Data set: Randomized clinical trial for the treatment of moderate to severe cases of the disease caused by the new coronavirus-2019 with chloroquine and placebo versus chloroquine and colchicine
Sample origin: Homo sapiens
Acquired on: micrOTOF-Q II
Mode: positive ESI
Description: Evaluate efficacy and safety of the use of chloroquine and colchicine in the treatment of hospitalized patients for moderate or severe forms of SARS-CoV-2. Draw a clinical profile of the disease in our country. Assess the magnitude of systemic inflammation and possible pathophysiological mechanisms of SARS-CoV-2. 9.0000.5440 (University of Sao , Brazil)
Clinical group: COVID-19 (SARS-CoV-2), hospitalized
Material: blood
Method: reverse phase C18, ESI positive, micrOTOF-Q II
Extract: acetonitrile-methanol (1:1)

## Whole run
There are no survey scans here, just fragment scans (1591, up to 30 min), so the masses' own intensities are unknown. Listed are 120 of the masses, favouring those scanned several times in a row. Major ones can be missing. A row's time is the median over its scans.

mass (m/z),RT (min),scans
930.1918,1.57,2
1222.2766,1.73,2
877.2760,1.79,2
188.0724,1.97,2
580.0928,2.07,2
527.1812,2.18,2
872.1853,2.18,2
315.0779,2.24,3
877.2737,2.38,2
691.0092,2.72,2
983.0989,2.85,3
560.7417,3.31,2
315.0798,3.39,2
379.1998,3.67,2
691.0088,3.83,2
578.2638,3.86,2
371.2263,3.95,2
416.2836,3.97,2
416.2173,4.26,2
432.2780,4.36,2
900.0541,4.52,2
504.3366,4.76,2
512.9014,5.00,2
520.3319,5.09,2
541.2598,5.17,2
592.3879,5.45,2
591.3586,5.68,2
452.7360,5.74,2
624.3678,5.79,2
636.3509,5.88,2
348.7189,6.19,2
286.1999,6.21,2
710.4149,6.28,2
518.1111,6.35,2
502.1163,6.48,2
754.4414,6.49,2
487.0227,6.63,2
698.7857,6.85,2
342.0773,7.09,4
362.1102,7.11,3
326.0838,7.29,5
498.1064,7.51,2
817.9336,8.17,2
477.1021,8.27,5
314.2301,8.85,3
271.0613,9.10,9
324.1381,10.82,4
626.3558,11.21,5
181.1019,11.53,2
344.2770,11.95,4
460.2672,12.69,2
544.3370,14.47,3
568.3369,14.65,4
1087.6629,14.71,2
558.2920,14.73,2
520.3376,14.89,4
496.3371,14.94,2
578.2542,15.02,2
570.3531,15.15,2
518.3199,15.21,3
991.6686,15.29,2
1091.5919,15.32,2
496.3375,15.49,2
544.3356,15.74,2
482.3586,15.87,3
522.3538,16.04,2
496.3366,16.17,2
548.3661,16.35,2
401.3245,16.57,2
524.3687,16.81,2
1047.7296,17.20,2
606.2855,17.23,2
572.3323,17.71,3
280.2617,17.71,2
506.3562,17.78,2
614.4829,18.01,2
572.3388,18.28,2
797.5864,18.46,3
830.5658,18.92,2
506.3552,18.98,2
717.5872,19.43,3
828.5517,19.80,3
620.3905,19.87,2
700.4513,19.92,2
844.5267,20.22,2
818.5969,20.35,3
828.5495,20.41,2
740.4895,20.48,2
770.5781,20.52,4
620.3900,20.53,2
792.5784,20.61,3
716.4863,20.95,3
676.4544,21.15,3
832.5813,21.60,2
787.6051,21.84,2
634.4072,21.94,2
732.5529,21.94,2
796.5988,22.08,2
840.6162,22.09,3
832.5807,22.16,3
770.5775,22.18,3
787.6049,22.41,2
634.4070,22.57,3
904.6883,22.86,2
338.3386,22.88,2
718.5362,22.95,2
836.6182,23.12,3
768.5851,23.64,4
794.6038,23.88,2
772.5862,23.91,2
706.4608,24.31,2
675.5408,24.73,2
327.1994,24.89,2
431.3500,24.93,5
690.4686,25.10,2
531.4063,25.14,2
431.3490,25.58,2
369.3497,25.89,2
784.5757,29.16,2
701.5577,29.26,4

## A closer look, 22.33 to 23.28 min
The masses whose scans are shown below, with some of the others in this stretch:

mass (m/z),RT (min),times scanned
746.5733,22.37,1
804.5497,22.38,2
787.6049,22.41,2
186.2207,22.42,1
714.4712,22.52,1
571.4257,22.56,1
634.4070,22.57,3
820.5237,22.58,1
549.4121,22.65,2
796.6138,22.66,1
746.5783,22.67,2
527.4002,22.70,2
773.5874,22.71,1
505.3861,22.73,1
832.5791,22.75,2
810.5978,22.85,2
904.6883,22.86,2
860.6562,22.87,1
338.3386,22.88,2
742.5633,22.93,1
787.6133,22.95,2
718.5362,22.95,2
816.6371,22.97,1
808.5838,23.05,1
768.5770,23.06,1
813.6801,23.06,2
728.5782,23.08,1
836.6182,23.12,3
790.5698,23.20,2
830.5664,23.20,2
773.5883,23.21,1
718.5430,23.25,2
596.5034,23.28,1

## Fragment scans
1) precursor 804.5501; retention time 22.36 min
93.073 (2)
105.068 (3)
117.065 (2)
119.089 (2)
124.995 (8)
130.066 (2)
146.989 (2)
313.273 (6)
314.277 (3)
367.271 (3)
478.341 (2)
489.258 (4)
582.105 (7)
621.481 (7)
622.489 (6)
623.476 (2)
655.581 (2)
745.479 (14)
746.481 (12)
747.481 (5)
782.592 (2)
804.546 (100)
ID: Ion formula probably C44H80NNaO8P+. Likely class: Glycerophospholipids.
Assigned peaks: 130.066: C9H8N+; 313.273: C19H37O3+; 745.479: C41H71NaO8P+ loss of C3H9N; 804.546: C44H80NNaO8P+ precursor

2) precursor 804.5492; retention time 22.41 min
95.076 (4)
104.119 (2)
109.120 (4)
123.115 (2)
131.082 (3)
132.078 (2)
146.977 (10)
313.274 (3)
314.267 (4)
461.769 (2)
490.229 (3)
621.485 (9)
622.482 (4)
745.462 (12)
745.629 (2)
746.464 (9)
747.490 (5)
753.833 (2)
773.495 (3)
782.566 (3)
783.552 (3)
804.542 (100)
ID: Ion formula probably C44H80NNaO8P+.

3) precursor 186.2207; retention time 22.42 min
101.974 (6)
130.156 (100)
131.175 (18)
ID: Ion formula probably C12H28N+. Much of the strong signal is not assigned to this ion.

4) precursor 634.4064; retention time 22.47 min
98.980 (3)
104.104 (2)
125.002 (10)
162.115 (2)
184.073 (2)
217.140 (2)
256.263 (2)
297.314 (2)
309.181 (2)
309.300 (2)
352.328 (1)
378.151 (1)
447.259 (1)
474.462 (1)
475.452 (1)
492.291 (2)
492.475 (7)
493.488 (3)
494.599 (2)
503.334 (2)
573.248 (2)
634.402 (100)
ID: A weak lead: PS 26:0, C32H62NO10P, [M+H-H2O]+.

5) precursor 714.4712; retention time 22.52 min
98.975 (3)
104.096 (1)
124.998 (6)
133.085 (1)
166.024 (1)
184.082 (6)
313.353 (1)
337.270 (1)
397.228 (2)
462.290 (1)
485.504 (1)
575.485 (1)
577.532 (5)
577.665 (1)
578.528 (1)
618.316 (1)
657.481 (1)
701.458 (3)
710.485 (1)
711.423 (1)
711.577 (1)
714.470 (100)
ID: Ion formula probably C38H69NO9P+. A better scan would help confirm this.

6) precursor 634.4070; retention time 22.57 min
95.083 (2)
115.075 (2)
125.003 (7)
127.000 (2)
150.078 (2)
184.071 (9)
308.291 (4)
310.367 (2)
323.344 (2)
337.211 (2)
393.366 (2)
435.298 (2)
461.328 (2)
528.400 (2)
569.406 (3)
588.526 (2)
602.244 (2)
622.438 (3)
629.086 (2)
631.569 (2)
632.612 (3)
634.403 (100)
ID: A weak lead: PS 26:0, C32H62NO10P, [M+H-H2O]+.

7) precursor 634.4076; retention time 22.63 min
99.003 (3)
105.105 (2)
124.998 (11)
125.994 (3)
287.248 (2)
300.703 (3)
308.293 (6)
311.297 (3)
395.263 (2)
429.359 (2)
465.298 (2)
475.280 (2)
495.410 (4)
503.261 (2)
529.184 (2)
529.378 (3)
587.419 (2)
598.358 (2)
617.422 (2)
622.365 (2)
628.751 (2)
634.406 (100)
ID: A weak lead: PS 26:0, C32H62NO10P, [M+H-H2O]+. A better scan would help confirm this.
Assigned peaks: 124.998: C2H6O4P+; 125.994: CH5NO4P+; 308.293: C20H38NO+; 465.298: C23H46O7P+ loss of C9H15NO2; 475.280: C24H44O7P+ loss of C8H17NO2; 634.406: C32H61NO9P+ precursor

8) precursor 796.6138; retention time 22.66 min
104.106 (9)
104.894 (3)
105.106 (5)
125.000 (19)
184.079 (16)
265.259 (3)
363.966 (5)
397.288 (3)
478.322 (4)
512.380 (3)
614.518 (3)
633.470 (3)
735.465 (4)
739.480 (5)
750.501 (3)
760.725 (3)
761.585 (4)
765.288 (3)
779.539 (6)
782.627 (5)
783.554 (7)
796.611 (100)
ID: Ion formula probably C46H87NO7P+.

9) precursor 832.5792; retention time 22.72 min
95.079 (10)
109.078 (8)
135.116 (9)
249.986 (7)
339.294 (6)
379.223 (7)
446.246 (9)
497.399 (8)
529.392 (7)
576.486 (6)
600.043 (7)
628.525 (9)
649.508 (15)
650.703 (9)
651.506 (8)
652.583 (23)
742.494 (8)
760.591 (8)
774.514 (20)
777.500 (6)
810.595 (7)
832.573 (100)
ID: Lipid PC 38:4 (C46H84NO8P, [M+Na]+); chains and positions are not fixed. Another ion of the same compound would help confirm this.
Assigned peaks: 135.116: C10H15+; 249.986: C8H6NNaO5P+; 832.573: C46H84NNaO8P+ precursor

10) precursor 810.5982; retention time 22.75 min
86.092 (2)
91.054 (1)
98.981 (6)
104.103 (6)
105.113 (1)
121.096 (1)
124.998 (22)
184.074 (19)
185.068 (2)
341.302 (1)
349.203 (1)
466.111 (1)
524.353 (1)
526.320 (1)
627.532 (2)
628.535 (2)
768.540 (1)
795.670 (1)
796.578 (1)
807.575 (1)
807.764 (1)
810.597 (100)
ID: Level 3: PC 38:4 | C46H84NO8P | [M+H]+.
Assigned peaks: 124.998: C2H6O4P+; 341.302: C21H41O3+; 627.532: C41H71O4+ loss of C5H14NO4P; 628.535: C37H75NO4P+ loss of C9H10O4; 810.597: C46H85NO8P+ precursor

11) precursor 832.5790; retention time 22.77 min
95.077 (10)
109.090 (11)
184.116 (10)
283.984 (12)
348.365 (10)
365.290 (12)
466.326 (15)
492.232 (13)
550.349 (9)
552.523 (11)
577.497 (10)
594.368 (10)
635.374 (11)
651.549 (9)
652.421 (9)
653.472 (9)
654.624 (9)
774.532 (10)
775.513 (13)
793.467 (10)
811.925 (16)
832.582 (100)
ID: Ion formula C46H84NNaO8P+; adduct and structure open. Another ion of the same compound would help confirm this.

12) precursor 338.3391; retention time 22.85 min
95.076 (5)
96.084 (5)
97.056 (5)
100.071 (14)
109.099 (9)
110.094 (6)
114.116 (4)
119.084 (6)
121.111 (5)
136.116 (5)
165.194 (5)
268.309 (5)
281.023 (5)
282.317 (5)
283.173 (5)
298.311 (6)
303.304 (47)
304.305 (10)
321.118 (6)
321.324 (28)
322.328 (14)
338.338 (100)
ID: Ion formula probably C22H44NO+. A better scan would help confirm this.

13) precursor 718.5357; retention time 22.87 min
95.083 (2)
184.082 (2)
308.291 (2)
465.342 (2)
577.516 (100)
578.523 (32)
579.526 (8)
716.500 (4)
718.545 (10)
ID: Fragments are those of a phosphatidylethanolamine. Mass fits PE 34:1, C39H76NO8P, as [M+H]+. Sum composition; the individual chains are not resolved.
Assigned peaks: 577.516: C37H69O4+ loss of C2H8NO4P; 578.523: C33H73NO4P+ loss of C6H4O4

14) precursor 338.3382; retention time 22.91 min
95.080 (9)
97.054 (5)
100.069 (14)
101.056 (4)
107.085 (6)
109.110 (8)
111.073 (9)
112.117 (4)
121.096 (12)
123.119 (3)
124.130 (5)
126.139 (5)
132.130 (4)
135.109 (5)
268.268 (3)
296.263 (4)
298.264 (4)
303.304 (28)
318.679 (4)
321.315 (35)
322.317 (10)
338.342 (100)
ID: Ion formula probably C22H44NO+. A better scan would help confirm this.

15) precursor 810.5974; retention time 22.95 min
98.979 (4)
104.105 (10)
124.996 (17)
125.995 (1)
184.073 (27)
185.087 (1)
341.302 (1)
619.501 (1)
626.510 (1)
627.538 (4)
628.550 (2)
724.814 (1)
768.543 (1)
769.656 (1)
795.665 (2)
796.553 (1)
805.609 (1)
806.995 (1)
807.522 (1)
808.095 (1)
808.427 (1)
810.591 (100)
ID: Fragments are those of a phosphatidylcholine. Mass fits PC 38:4, C46H84NO8P, as [M+H]+. Only the total of carbons and double bonds is known.
Assigned peaks: 184.073: C5H15NO4P+; 341.302: C21H41O3+; 627.538: C41H71O4+ loss of C5H14NO4P; 810.591: C46H85NO8P+ precursor

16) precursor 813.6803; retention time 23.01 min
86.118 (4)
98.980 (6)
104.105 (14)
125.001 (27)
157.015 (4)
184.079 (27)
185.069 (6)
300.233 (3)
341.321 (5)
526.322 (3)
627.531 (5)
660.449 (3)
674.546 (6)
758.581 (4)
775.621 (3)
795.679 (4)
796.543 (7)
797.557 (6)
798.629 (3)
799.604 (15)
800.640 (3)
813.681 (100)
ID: Ion formula C47H94N2O6P+; adduct and structure open. A better scan would help confirm this.

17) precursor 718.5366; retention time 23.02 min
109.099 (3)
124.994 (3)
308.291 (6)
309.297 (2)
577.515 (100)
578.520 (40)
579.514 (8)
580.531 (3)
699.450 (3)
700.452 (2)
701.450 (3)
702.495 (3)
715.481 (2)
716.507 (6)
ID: Level 3: PE 34:1 | C39H76NO8P | [M+H]+.
Assigned peaks: 308.291: C20H38NO+; 577.515: C37H69O4+ loss of C2H8NO4P; 579.514: C33H72O5P+ loss of C6H5NO3

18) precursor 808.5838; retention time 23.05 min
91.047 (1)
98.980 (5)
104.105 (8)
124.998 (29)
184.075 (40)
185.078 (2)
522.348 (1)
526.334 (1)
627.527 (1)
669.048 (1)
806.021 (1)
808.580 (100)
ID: PC 38:5, C46H82NO8P, [M+H]+; phosphatidylcholine by its class-specific fragments.
Assigned peaks: 124.998: C2H6O4P+; 808.580: C46H83NO8P+ precursor

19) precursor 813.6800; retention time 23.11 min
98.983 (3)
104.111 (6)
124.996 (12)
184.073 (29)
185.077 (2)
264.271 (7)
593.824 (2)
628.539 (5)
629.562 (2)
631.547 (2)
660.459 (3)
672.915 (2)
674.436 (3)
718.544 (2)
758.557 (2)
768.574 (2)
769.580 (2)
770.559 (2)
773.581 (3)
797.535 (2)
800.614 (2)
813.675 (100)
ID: sphingomyelin; SM 42:2;O2; C47H93N2O6P; [M+H]+.
Assigned peaks: 98.983: H4O4P+; 124.996: C4HN2O3+; 184.073: C5H15NO4P+; 628.539: C37H75NO4P+ loss of C10H19NO2; 629.562: C38H78O4P+ loss of C9H16N2O2; 813.675: C47H94N2O6P+ precursor

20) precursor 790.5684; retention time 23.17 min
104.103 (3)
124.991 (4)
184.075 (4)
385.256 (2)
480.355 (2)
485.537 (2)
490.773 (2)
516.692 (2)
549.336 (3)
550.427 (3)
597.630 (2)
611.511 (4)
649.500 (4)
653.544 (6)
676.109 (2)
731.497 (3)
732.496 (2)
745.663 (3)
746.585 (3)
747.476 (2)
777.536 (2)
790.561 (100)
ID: Precursor loses CO2 to 746.585, C3H9N to 731.497.

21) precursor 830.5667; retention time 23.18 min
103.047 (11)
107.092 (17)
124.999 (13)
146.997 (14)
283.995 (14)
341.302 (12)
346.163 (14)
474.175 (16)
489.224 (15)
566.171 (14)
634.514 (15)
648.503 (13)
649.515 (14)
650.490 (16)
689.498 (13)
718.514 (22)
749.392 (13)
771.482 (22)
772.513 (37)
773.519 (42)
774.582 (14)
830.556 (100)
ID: Ion formula probably C46H82NNaO8P+. Another ion of the same compound would help confirm this.

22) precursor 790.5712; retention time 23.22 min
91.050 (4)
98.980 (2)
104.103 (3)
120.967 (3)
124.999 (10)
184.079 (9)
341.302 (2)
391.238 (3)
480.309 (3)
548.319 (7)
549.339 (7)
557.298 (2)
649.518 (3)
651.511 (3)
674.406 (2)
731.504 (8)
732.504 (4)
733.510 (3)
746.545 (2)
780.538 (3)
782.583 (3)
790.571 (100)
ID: Ion formula probably C46H81NO7P+. Another ion of the same compound would help confirm this.

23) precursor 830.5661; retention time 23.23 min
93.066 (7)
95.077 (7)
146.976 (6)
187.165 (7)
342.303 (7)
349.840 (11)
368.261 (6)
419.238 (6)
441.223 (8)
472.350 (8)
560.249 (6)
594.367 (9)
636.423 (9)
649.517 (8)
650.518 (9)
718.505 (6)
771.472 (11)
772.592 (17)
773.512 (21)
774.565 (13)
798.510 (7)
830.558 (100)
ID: Ion formula probably C46H82NNaO8P+. Another ion of the same compound would help confirm this.

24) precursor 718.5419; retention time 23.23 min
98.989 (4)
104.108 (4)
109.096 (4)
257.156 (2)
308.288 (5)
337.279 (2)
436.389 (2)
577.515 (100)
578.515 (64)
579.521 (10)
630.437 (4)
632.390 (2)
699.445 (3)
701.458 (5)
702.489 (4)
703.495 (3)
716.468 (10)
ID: Ion formula probably C39H77NO8P+. Likely class: Glycerophospholipids.
Assigned peaks: 577.515: C37H69O4+ loss of C2H8NO4P; 578.515: C36H68NO4+ loss of C3H9O4P

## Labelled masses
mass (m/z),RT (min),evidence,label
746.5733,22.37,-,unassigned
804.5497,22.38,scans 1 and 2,tentatively C44H80NNaO8P+
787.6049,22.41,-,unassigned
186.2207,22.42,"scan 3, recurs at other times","tentatively C12H28N+ (the spectrum may be mixed) (perhaps background, or a peak's tail)"
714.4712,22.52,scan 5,tentatively C38H69NO9P+
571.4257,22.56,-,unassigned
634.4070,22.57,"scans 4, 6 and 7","tentatively PS 26:0, C32H62NO10P [M+H-H2O]+"
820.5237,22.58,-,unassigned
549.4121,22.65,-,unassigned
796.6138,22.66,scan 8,tentatively C46H87NO7P+
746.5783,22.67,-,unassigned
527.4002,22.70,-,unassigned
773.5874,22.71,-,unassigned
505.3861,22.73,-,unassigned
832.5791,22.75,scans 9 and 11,"likely PC 38:4, C46H84NO8P [M+Na]+"
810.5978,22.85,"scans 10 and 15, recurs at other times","PC 38:4, C46H84NO8P [M+H]+ (perhaps background, or a peak's tail)"
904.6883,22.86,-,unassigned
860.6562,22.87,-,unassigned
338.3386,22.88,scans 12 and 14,tentatively C22H44NO+
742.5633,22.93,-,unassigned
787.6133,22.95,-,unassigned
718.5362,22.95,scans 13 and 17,"PE 34:1, C39H76NO8P [M+H]+"
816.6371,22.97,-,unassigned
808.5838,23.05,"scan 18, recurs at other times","PC 38:5, C46H82NO8P [M+H]+ (perhaps background, or a peak's tail)"
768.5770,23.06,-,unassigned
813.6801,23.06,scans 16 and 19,"SM 42:2;O2, C47H93N2O6P [M+H]+"
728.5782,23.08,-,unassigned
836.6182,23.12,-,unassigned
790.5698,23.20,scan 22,tentatively C46H81NO7P+
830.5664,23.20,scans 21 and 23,tentatively C46H82NNaO8P+
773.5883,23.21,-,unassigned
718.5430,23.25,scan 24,tentatively C39H77NO8P+
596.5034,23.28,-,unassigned